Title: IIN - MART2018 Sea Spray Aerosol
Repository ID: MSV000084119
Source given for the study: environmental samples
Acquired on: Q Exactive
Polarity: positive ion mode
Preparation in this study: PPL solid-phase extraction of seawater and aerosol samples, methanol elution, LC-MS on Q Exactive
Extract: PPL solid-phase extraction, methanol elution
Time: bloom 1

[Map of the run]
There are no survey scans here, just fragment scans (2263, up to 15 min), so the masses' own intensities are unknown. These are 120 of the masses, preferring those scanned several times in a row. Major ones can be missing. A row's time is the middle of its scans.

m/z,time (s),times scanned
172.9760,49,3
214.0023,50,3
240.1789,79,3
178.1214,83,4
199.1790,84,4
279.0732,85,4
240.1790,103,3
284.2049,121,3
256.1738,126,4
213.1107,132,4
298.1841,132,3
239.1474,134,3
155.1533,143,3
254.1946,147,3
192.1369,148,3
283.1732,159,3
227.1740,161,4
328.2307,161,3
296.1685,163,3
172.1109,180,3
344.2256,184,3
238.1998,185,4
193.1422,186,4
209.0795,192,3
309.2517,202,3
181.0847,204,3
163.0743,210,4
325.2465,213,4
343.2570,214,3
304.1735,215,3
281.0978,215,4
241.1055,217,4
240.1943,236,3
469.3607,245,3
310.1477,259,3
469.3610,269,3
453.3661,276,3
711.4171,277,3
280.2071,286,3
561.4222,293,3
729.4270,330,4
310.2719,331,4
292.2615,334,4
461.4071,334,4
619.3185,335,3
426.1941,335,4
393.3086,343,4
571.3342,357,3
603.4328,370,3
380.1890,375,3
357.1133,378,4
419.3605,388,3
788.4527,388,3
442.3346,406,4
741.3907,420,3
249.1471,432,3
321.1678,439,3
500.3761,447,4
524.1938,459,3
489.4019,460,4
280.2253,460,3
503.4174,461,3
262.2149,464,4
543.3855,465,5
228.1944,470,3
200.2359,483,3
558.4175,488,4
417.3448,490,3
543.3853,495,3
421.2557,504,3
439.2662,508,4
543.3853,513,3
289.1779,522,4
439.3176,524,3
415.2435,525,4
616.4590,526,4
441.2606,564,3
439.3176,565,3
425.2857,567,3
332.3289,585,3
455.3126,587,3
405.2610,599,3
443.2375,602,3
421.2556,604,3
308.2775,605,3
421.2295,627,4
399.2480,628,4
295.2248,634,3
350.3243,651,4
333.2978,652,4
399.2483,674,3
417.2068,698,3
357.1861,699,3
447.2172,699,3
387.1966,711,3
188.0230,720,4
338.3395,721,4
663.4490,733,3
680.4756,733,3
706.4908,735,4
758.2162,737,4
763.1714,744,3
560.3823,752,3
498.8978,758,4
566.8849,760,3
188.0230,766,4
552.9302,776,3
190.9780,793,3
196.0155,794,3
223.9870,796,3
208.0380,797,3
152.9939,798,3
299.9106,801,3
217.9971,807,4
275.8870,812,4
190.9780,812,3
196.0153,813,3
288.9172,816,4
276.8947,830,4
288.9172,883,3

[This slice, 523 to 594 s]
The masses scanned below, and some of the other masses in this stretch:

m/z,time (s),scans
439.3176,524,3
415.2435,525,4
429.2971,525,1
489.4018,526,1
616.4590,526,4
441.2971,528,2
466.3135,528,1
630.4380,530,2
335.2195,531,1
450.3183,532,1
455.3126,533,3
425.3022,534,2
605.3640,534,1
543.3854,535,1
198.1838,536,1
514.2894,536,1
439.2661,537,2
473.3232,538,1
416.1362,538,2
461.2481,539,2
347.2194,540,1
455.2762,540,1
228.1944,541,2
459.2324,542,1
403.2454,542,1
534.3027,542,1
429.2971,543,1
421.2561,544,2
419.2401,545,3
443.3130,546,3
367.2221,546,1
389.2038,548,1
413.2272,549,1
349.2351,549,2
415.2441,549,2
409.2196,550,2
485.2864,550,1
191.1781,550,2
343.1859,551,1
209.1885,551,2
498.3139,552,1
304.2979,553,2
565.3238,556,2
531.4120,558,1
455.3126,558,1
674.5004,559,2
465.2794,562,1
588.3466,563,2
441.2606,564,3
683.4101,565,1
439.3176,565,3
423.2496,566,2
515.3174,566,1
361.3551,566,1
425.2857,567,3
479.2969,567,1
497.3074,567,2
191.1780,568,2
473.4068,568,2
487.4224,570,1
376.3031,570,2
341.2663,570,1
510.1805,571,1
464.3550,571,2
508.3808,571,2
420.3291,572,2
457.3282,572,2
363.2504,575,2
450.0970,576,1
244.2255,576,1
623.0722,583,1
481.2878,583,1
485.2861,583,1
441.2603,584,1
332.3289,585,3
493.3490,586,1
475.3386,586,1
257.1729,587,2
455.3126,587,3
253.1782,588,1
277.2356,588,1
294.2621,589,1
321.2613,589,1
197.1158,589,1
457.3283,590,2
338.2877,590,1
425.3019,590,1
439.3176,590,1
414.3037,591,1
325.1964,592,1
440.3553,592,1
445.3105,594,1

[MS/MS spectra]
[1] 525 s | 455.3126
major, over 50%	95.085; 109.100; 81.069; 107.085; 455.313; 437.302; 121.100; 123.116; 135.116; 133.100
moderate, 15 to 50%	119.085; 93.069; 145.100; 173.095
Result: Composition C29H43O4+; not identified further.
Annotated peaks:
81.069: C6H9+
93.069: C7H9+
95.085: C7H11+
107.085: C8H11+
109.100: C8H13+
119.085: C9H11+
121.100: C9H13+
123.116: C9H15+
133.100: C10H13+
135.116: C10H15+
145.100: C11H13+
173.095: C12H13O+
437.302: C29H41O3+ loss of H2O
455.313: C29H43O4+ precursor

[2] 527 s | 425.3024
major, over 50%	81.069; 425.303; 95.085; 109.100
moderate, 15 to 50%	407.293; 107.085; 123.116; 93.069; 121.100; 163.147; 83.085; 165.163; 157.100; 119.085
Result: Composition C28H41O3+; not identified further.
Annotated peaks:
81.069: C6H9+
83.085: C6H11+
93.069: C7H9+
95.085: C7H11+
107.085: C8H11+
109.100: C8H13+
119.085: C9H11+
121.100: C9H13+
123.116: C9H15+
157.100: C12H13+
163.147: C12H19+
165.163: C12H21+
425.303: C28H41O3+ precursor

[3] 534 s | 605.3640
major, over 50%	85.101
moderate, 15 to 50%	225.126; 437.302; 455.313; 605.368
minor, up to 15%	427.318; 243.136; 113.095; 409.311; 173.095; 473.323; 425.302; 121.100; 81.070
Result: Tentative composition C34H53O9+.
Annotated peaks:
81.070: C6H9+
85.101: C6H13+
113.095: C7H13O+
121.100: C9H13+
173.095: C12H13O+
225.126: C16H17O+
243.136: C16H19O2+
425.302: C28H41O3+
427.318: C28H43O3+
437.302: C29H41O3+
455.313: C29H43O4+
473.323: C29H45O5+
605.368: C34H53O9+ precursor

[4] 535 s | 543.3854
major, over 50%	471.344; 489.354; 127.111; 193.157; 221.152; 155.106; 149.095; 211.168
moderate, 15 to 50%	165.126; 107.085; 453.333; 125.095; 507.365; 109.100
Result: Likely formula C30H54O8 ([M+H]+, ion C30H55O8+). Likely class: Prenol lipids.
Annotated peaks:
107.085: C8H11+
109.100: C8H13+
125.095: C8H13O+
127.111: C8H15O+
149.095: C10H13O+
155.106: C9H15O2+
165.126: C11H17O+
193.157: C13H21O+
211.168: C13H23O2+
221.152: C14H21O2+
453.333: C30H45O3+
471.344: C30H47O4+
489.354: C30H49O5+ loss of 3 H2O
507.365: C30H51O6+ loss of 2 H2O

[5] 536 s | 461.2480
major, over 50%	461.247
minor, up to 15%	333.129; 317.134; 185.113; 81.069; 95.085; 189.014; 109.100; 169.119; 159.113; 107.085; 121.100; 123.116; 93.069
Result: Likely formula C24H38O7 ([M+Na]+, ion C24H38NaO7+).
Annotated peaks:
81.069: C6H9+
93.069: C7H9+
95.085: C7H11+
107.085: C8H11+
109.100: C8H13+
121.100: C9H13+
123.116: C9H15+
169.119: C8H18NaO2+
185.113: C8H18NaO3+
189.014: C8H6NaO4+
317.134: C16H22NaO5+
333.129: C16H22NaO6+
461.247: C24H38NaO7+ precursor

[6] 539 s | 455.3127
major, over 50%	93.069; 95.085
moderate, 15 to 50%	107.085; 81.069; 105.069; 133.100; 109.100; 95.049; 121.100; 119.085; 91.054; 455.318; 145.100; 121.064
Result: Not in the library, but it fragments like Bufalin (CC12CCC(O)CC1CCC1C2CCC2(C)C(c3ccc(=O)oc3)CCC12O) offset by +68.0626 = +C5H8. 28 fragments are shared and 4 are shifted. Likely C29H42O4, observed as [M+H]+. The scaffold is a hypothesis.
Annotated peaks:
81.069: C6H9+
91.054: C7H7+
93.069: C7H9+
95.049: C6H7O+
95.085: C7H11+
105.069: C8H9+
107.085: C8H11+
109.100: C8H13+
119.085: C9H11+
121.064: C8H9O+
121.100: C9H13+
133.100: C10H13+
145.100: C11H13+

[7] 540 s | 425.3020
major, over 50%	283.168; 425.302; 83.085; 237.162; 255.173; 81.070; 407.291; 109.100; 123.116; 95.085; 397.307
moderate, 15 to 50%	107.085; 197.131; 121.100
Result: Composition C28H41O3+; not identified further.
Annotated peaks:
81.070: C6H9+
83.085: C6H11+
95.085: C7H11+
107.085: C8H11+
109.100: C8H13+
121.100: C9H13+
123.116: C9H15+
197.131: C15H17+
237.162: C18H21+
255.173: C18H23O+
283.168: C19H23O2+
397.307: C27H41O2+ loss of CO
407.291: C28H39O2+ loss of H2O
425.302: C28H41O3+ precursor

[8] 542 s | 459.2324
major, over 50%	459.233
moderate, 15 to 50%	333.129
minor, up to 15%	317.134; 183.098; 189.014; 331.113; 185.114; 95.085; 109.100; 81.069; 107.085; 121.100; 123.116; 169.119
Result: Likely formula C24H36O7 ([M+Na]+, ion C24H36NaO7+).
Annotated peaks:
81.069: C6H9+
95.085: C7H11+
107.085: C8H11+
109.100: C8H13+
121.100: C9H13+
123.116: C9H15+
169.119: C8H18NaO2+
183.098: C8H16NaO3+
185.114: C8H18NaO3+
189.014: C8H6NaO4+
317.134: C16H22NaO5+
331.113: C16H20NaO6+
333.129: C16H22NaO6+
459.233: C24H36NaO7+ precursor

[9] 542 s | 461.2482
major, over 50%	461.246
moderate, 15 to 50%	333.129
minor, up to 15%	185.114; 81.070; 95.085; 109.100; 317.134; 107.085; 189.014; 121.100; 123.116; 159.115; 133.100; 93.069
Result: Likely formula C24H38O7 ([M+Na]+, ion C24H38NaO7+).
Annotated peaks:
81.070: C6H9+
93.069: C7H9+
95.085: C7H11+
107.085: C8H11+
109.100: C8H13+
121.100: C9H13+
123.116: C9H15+
133.100: C10H13+
159.115: C12H15+
185.114: C8H18NaO3+
189.014: C8H6NaO4+
317.134: C16H22NaO5+
333.129: C16H22NaO6+
461.246: C24H38NaO7+ precursor

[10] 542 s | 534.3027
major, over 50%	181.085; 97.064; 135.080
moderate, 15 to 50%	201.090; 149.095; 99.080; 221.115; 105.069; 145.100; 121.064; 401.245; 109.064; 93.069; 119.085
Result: Likely formula C29H40O8 ([M+NH4]+, ion C29H44NO8+).
Annotated peaks:
93.069: C7H9+
97.064: C6H9O+
99.080: C6H11O+
105.069: C8H9+
109.064: C7H9O+
119.085: C9H11+
121.064: C8H9O+
135.080: C9H11O+
145.100: C11H13+
149.095: C10H13O+
181.085: C10H13O3+
201.090: C13H13O2+
221.115: C13H17O3+
401.245: C28H33O2+

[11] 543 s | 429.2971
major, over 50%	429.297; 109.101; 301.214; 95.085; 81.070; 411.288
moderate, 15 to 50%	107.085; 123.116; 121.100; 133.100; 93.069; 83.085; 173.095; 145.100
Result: Composition C27H41O4+; not identified further.
Annotated peaks:
81.070: C6H9+
83.085: C6H11+
93.069: C7H9+
95.085: C7H11+
107.085: C8H11+
109.101: C8H13+
121.100: C9H13+
123.116: C9H15+
133.100: C10H13+
145.100: C11H13+
173.095: C12H13O+
301.214: C20H29O2+
411.288: C27H39O3+ loss of H2O
429.297: C27H41O4+ precursor

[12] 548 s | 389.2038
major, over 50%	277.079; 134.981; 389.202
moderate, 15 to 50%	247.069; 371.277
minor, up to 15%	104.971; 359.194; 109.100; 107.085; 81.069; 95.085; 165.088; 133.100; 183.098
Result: Tentative composition C17H35NaO6P+.
Annotated peaks:
81.069: C6H9+
95.085: C7H11+
104.971: H3NaO3P+
107.085: C8H11+
109.100: C8H13+
133.100: C10H13+
134.981: CH5NaO4P+
165.088: C8H14NaO2+
183.098: C8H16NaO3+
247.069: C8H17NaO5P+
277.079: C9H19NaO6P+
359.194: C16H33NaO5P+ loss of CH2O
389.202: C17H35NaO6P+ precursor

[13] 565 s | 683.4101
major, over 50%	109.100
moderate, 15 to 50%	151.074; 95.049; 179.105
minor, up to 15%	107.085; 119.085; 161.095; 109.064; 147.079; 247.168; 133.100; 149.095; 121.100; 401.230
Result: Candidate ion formulas, none certain: C40H59O9+, score 0.64. Top candidate: [M+H]+ of C40H58O9. Assuming C40H59O9+: assigned ions: 401.230 C24H33O5+, 247.168 C16H23O2+, 179.105 C11H15O2+, 161.095 C11H13O+, 151.074 C9H11O2+, 149.095 C10H13O+, 147.079 C10H11O+, 133.100 C10H13+, 121.100 C9H13+, 119.085 C9H11+, 109.100 C8H13+, 109.064 C7H9O+, 107.085 C8H11+, 95.049 C6H7O+. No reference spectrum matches.

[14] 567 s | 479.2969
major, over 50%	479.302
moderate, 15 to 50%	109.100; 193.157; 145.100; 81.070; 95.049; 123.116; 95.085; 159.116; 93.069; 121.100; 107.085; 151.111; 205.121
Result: Candidate ion formulas, none certain: C27H43O7+, score 0.90. Assuming C27H43O7+: fragment formulas: 205.121 C13H17O2+, 193.157 C13H21O+, 159.116 C12H15+, 151.111 C10H15O+, 145.100 C11H13+, 123.116 C9H15+, 121.100 C9H13+, 109.100 C8H13+, 107.085 C8H11+, 95.085 C7H11+, 95.049 C6H7O+, 93.069 C7H9+, 81.070 C6H9+. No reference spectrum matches.

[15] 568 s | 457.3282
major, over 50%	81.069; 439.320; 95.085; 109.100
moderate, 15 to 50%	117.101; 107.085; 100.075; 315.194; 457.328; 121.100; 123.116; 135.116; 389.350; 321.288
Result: Fragments with one fitting formula: 135.116 C10H15+, 123.116 C9H15+, 121.100 C9H13+, 117.101 C5H13N2O+, 109.100 C8H13+, 107.085 C8H11+, 100.075 C5H10NO+, 95.085 C7H11+, 81.069 C6H9+. No formula scored well. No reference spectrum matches.

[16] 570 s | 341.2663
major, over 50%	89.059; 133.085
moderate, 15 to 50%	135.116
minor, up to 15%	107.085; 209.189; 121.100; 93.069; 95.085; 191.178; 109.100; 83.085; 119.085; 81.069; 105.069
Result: Tentatively 3-[(Z)-tetradec-9-enoyl]oxyhexanoic acid, CCCCC=CCCCCCCCC(=O)OC(CCC)CC(=O)O or a related isomer (C20H36O4, [M+H]+).
Chance of each structure for C20H36O4 [M+H]+:
3-[(Z)-tetradec-9-enoyl]oxyhexanoic acid, CCCCC=CCCCCCCCC(=O)OC(CCC)CC(=O)O (0.20)
not listed (0.80)
Annotated peaks:
83.085: C6H11+
93.069: C7H9+
95.085: C7H11+
107.085: C8H11+
109.100: C8H13+
119.085: C9H11+
121.100: C9H13+
135.116: C10H15+
191.178: C14H23+
209.189: C14H25O+

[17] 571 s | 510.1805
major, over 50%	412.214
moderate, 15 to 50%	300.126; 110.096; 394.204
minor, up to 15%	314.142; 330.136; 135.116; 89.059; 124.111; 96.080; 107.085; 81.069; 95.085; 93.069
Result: Fragments with one fitting formula: 135.116 C10H15+, 124.111 C8H14N+, 110.096 C7H12N+, 107.085 C8H11+, 96.080 C6H10N+, 89.059 C4H9O2+. No formula scored well. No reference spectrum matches.

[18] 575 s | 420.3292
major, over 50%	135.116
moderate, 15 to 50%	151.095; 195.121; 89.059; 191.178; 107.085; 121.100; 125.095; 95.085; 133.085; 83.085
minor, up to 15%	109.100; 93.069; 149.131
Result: Likely formula C22H42O6 ([M+NH4]+, ion C22H46NO6+).
Annotated peaks:
83.085: C6H11+
93.069: C7H9+
95.085: C7H11+
107.085: C8H11+
109.100: C8H13+
121.100: C9H13+
125.095: C8H13O+
135.116: C10H15+
149.131: C11H17+
151.095: C6H15O4+
191.178: C14H23+
195.121: C8H19O5+

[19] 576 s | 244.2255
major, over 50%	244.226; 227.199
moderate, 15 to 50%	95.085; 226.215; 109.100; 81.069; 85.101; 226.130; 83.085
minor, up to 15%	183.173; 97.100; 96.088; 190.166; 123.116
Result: Tentatively N-lauroylethanolamine, CCCCCCCCCCCC(=O)NCCO or a related isomer (C14H29NO2, [M+H]+). Likely class: Organonitrogen compounds.
Annotated peaks:
81.069: C6H9+
83.085: C6H11+
85.101: C6H13+
95.085: C7H11+
97.100: C7H13+
109.100: C8H13+
123.116: C9H15+
183.173: C12H23O+ loss of C2H7NO
226.215: C14H28NO+ loss of H2O
227.199: C14H27O2+ loss of NH3
244.226: C14H30NO2+ precursor

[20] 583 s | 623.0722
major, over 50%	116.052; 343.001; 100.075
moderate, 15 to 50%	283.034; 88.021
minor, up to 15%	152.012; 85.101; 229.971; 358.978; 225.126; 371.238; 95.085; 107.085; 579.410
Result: Fragments with one fitting formula: 107.085 C8H11+, 100.075 C5H10NO+, 95.085 C7H11+, 85.101 C6H13+. No formula scored well. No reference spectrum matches.

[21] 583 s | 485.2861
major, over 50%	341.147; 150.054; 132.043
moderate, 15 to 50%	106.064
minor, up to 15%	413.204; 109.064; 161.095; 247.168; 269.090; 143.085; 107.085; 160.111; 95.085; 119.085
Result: Fragments with one fitting formula: 143.085 C11H11+, 109.064 C7H9O+, 107.085 C8H11+, 106.064 C7H8N+. No formula scored well. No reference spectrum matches.

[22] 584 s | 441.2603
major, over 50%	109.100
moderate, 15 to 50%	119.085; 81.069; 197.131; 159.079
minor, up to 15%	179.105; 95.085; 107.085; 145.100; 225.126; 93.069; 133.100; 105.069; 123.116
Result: Tentative composition C27H37O5+.
Annotated peaks:
81.069: C6H9+
93.069: C7H9+
95.085: C7H11+
105.069: C8H9+
107.085: C8H11+
109.100: C8H13+
119.085: C9H11+
123.116: C9H15+
133.100: C10H13+
145.100: C11H13+
159.079: C11H11O+
179.105: C11H15O2+
197.131: C15H17+
225.126: C16H17O+

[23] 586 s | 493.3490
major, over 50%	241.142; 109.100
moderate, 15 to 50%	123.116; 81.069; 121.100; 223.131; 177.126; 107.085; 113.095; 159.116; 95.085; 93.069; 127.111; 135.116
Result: Composition C29H49O6+; not identified further.
Annotated peaks:
81.069: C6H9+
93.069: C7H9+
95.085: C7H11+
107.085: C8H11+
109.100: C8H13+
113.095: C7H13O+
121.100: C9H13+
123.116: C9H15+
127.111: C8H15O+
135.116: C10H15+
159.116: C12H15+
177.126: C12H17O+
223.131: C13H19O3+
241.142: C13H21O4+

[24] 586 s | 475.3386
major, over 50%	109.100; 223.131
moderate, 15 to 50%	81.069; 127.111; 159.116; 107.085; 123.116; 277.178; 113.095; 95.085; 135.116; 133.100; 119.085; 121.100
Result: Composition C29H47O5+; not identified further.
Annotated peaks:
81.069: C6H9+
95.085: C7H11+
107.085: C8H11+
109.100: C8H13+
113.095: C7H13O+
119.085: C9H11+
121.100: C9H13+
123.116: C9H15+
127.111: C8H15O+
133.100: C10H13+
135.116: C10H15+
159.116: C12H15+
223.131: C13H19O3+
277.178: C17H25O3+

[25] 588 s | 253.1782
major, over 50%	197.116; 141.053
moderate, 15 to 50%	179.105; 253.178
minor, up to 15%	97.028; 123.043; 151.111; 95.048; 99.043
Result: Likely formula C15H24O3 ([M+H]+, ion C15H25O3+).
Chance of each structure for C15H24O3 [M+H]+:
5,7-ditert-butyl-8-oxabicyclo[3.2.1]octane-3,6-dione, CC(C)(C)C1C(=O)C2(C(C)(C)C)CC(=O)CC1O2 (0.09)
CC(C)(C)CC(=O)C=CC=CC(=O)OC(C)(C)C (in silico) (0.04)
not listed (0.87)
Annotated peaks:
97.028: C5H5O2+
123.043: C7H7O2+
141.053: C7H9O3+
179.105: C11H15O2+ loss of C4H10O
197.116: C11H17O3+ loss of C4H8
253.178: C15H25O3+ precursor

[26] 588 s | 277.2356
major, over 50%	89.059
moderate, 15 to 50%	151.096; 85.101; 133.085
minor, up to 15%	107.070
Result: Composition C15H33O4+; not identified further. Likely class: Organooxygen compounds.
Annotated peaks:
85.101: C6H13+
107.070: C4H11O3+
151.096: C6H15O4+

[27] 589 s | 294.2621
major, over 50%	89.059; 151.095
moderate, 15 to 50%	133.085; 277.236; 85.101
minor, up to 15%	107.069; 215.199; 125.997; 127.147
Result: Likely formula C15H32O4 ([M+NH4]+, ion C15H36NO4+). Likely class: Organooxygen compounds.
Chance of each structure for C15H32O4 [M+NH4]+:
2-[2-(2-nonoxyethoxy)ethoxy]ethanol, CCCCCCCCCOCCOCCOCCO (0.45)
2-[2-[2-(7-methyloctoxy)ethoxy]ethoxy]ethanol, CC(C)CCCCCCOCCOCCOCCO (0.04)
not listed (0.51)
Annotated peaks:
85.101: C6H13+
107.069: C4H11O3+
151.095: C6H15O4+
277.236: C15H33O4+ loss of NH3

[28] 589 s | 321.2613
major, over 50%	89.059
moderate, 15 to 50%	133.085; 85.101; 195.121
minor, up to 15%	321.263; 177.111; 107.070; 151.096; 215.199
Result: Composition C17H37O5+; not identified further. Likely class: Organooxygen compounds.
Annotated peaks:
85.101: C6H13+
107.070: C4H11O3+
151.096: C6H15O4+
195.121: C8H19O5+
321.263: C17H37O5+ precursor

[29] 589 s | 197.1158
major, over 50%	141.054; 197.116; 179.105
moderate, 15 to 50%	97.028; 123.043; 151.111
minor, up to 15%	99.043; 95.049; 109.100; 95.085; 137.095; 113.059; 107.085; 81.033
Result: Composition C11H17O3+; not identified further.
Annotated peaks:
81.033: C5H5O+
95.049: C6H7O+
95.085: C7H11+
97.028: C5H5O2+
99.043: C5H7O2+ loss of C6H10O
107.085: C8H11+ loss of C3H6O3
109.100: C8H13+ loss of C3H4O3
113.059: C6H9O2+ loss of C5H8O
123.043: C7H7O2+ loss of C4H10O
137.095: C9H13O+ loss of C2H4O2
141.054: C7H9O3+ loss of C4H8
151.111: C10H15O+ loss of CH2O2
179.105: C11H15O2+ loss of H2O
197.116: C11H17O3+ precursor

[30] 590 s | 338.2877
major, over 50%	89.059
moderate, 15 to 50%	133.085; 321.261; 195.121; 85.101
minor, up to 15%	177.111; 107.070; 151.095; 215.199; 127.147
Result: Likely formula C17H36O5 ([M+NH4]+, ion C17H40NO5+). Likely class: Organooxygen compounds.
Chance of each structure for C17H36O5 [M+NH4]+:
2-[2-[2-(2-nonoxyethoxy)ethoxy]ethoxy]ethanol, CCCCCCCCCOCCOCCOCCOCCO (0.34)
2-[2-[2-[2-(7-methyloctoxy)ethoxy]ethoxy]ethoxy]ethanol, CC(C)CCCCCCOCCOCCOCCOCCO (0.06)
not listed (0.60)
Annotated peaks:
85.101: C6H13+
107.070: C4H11O3+
151.095: C6H15O4+
195.121: C8H19O5+
321.261: C17H37O5+ loss of NH3

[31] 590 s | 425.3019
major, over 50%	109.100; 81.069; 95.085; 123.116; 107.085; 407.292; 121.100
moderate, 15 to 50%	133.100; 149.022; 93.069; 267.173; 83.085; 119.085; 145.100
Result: Composition C28H41O3+; not identified further.
Annotated peaks:
81.069: C6H9+
83.085: C6H11+
93.069: C7H9+
95.085: C7H11+
107.085: C8H11+
109.100: C8H13+
119.085: C9H11+
121.100: C9H13+
123.116: C9H15+
133.100: C10H13+
145.100: C11H13+
149.022: C8H5O3+
267.173: C19H23O+
407.292: C28H39O2+ loss of H2O

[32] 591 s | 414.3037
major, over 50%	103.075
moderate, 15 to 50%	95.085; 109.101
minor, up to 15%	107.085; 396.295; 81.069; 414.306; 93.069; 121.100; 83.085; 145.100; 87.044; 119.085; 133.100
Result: Fragments with one fitting formula: 145.100 C11H13+, 133.100 C10H13+, 121.100 C9H13+, 119.085 C9H11+, 109.101 C8H13+, 107.085 C8H11+, 103.075 C5H11O2+, 95.085 C7H11+, 93.069 C7H9+, 87.044 C4H7O2+, 83.085 C6H11+, 81.069 C6H9+. No formula scored well. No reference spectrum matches.

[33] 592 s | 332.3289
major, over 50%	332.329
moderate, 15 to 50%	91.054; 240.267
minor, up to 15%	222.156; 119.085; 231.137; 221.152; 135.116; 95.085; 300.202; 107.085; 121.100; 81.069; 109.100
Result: [M]+ of C23H42N: Benzyl-dimethyl-tetradecylammonium, CCCCCCCCCCCCCC[N+](C)(C)Cc1ccccc1, or an isomer much like it. Likely class: Benzene and substituted derivatives.
Annotated peaks:
91.054: C7H7+
119.085: C9H11+
240.267: C16H34N+ loss of C7H8
332.329: C23H42N+ precursor

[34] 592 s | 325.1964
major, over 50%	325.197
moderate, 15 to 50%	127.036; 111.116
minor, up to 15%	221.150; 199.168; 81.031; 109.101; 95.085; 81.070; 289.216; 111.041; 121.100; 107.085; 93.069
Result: Likely formula C16H30O5 ([M+Na]+, ion C16H30NaO5+). Likely class: Carboxylic acids and derivatives.
Annotated peaks:
81.031: C3H6NaO+
81.070: C6H9+
95.085: C7H11+
109.101: C8H13+
111.041: C4H8NaO2+
111.116: C8H15+
127.036: C4H8NaO3+
199.168: C12H23O2+
221.150: C12H22NaO2+
325.197: C16H30NaO5+ precursor

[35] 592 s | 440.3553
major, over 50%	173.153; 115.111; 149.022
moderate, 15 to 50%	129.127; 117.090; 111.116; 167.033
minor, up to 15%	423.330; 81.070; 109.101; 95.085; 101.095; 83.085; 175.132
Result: Likely formula C22H46O7 ([M+NH4]+, ion C22H50NO7+). Likely class: Organooxygen compounds.
Chance of each structure for C22H46O7 [M+NH4]+:
CCCCOCC(C)OCC(C)OCC(C)OCC(C)OCC(C)OCC(C)O (0.24)
CCCCOC(C)COC(C)COC(C)COC(C)COC(C)COC(C)CO (0.07)
not listed (0.69)
Annotated peaks:
81.070: C6H9+
83.085: C6H11+
95.085: C7H11+
101.095: C6H13O+
109.101: C8H13+
111.116: C8H15+
115.111: C7H15O+
117.090: C6H13O2+
129.127: C8H17O+
173.153: C10H21O2+
175.132: C9H19O3+
423.330: C22H47O7+ loss of NH3

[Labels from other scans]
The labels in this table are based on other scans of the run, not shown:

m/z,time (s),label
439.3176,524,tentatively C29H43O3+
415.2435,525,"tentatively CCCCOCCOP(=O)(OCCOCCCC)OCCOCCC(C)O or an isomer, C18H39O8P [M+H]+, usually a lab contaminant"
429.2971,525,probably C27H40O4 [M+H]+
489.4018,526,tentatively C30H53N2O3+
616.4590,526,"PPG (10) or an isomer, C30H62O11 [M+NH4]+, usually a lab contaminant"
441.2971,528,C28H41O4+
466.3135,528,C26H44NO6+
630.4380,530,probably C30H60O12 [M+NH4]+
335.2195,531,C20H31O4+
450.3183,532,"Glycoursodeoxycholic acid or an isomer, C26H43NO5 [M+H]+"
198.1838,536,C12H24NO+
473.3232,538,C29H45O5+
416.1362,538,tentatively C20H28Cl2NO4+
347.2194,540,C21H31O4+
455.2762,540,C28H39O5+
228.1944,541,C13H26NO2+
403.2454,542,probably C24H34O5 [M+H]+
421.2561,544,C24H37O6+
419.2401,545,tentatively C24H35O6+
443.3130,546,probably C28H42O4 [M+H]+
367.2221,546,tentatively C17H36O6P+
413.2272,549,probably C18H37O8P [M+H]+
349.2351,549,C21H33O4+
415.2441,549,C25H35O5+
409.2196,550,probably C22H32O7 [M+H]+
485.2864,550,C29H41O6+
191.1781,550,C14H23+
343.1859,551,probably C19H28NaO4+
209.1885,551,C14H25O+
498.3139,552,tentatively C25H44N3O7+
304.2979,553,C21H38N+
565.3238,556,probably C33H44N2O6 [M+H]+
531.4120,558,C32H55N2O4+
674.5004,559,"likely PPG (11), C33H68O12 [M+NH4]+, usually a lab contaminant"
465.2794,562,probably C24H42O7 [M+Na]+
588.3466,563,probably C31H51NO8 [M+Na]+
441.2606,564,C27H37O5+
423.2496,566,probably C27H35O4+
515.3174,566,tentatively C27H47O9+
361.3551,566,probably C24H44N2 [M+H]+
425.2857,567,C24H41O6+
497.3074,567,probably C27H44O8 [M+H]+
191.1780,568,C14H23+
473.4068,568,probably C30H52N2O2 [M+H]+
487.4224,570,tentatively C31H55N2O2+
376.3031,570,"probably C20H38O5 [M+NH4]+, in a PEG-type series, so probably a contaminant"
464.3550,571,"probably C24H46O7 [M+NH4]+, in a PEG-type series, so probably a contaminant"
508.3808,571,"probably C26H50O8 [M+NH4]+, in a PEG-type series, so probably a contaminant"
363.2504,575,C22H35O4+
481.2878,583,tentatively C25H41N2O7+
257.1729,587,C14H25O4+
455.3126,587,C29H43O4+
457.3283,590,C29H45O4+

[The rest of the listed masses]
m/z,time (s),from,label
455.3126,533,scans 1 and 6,probably C29H42O4 [M+H]+
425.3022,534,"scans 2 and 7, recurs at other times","C28H41O3+ (perhaps background, or a peak's tail)"
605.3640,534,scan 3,tentatively C34H53O9+
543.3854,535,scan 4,probably C30H54O8 [M+H]+
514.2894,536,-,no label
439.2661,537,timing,probably [M+H]+ of the molecule that gives 461.2481 (C24H38O7)
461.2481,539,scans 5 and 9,probably C24H38O7 [M+Na]+
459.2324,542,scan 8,probably C24H36O7 [M+Na]+
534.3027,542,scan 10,probably C29H40O8 [M+NH4]+
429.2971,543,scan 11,C27H41O4+
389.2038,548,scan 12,tentatively C17H35NaO6P+
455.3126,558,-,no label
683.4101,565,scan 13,no label
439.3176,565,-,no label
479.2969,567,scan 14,no label
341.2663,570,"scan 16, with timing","tentatively 3-[(Z)-tetradec-9-enoyl]oxyhexanoic acid or an isomer, C20H36O4 [M+H]+, though it may just be [M+H-H2O]+ of the molecule that gives 376.3031 (C20H38O5)"
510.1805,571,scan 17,no label
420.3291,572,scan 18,"probably C22H42O6 [M+NH4]+, in a PEG-type series, so probably a contaminant"
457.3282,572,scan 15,no label
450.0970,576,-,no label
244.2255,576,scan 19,"tentatively N-lauroylethanolamine or an isomer, C14H29NO2 [M+H]+, though it lies in a PEG-type series"
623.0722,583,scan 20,no label
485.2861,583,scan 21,no label
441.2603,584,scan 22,tentatively C27H37O5+
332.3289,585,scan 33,"Benzyl-dimethyl-tetradecylammonium or an isomer, C23H42N [M]+, usually a lab contaminant"
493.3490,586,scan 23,C29H49O6+
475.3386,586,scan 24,C29H47O5+
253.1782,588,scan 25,probably C15H24O3 [M+H]+
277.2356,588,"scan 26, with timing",probably [M+H]+ of the molecule that gives 294.2621 (C15H32O4)
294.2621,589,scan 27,probably C15H32O4 [M+NH4]+
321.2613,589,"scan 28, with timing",probably [M+H]+ of the molecule that gives 338.2877 (C17H36O5)
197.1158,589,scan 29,C11H17O3+
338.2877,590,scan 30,probably C17H36O5 [M+NH4]+
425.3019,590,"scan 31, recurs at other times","C28H41O3+ (perhaps background, or a peak's tail)"
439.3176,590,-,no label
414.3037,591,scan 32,no label
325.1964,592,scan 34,probably C16H30O5 [M+Na]+
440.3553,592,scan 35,probably C22H46O7 [M+NH4]+
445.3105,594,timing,probably [M+Na]+ of the molecule that gives 440.3553 (C22H46O7)

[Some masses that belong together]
- At 539 s, 2 masses probably come from one molecule, C24H38O7: 461.2481 [M+Na]+ and 439.2661 [M+H]+.
- At 589 s, 2 masses probably come from one molecule, C15H32O4: 294.2621 [M+NH4]+ and 277.2356 [M+H]+.
- At 590 s, 2 masses probably come from one molecule, C17H36O5: 338.2877 [M+NH4]+ and 321.2613 [M+H]+.
- At 592 s, 2 masses probably come from one molecule, C22H46O7: 440.3553 [M+NH4]+ and 445.3105 [M+Na]+.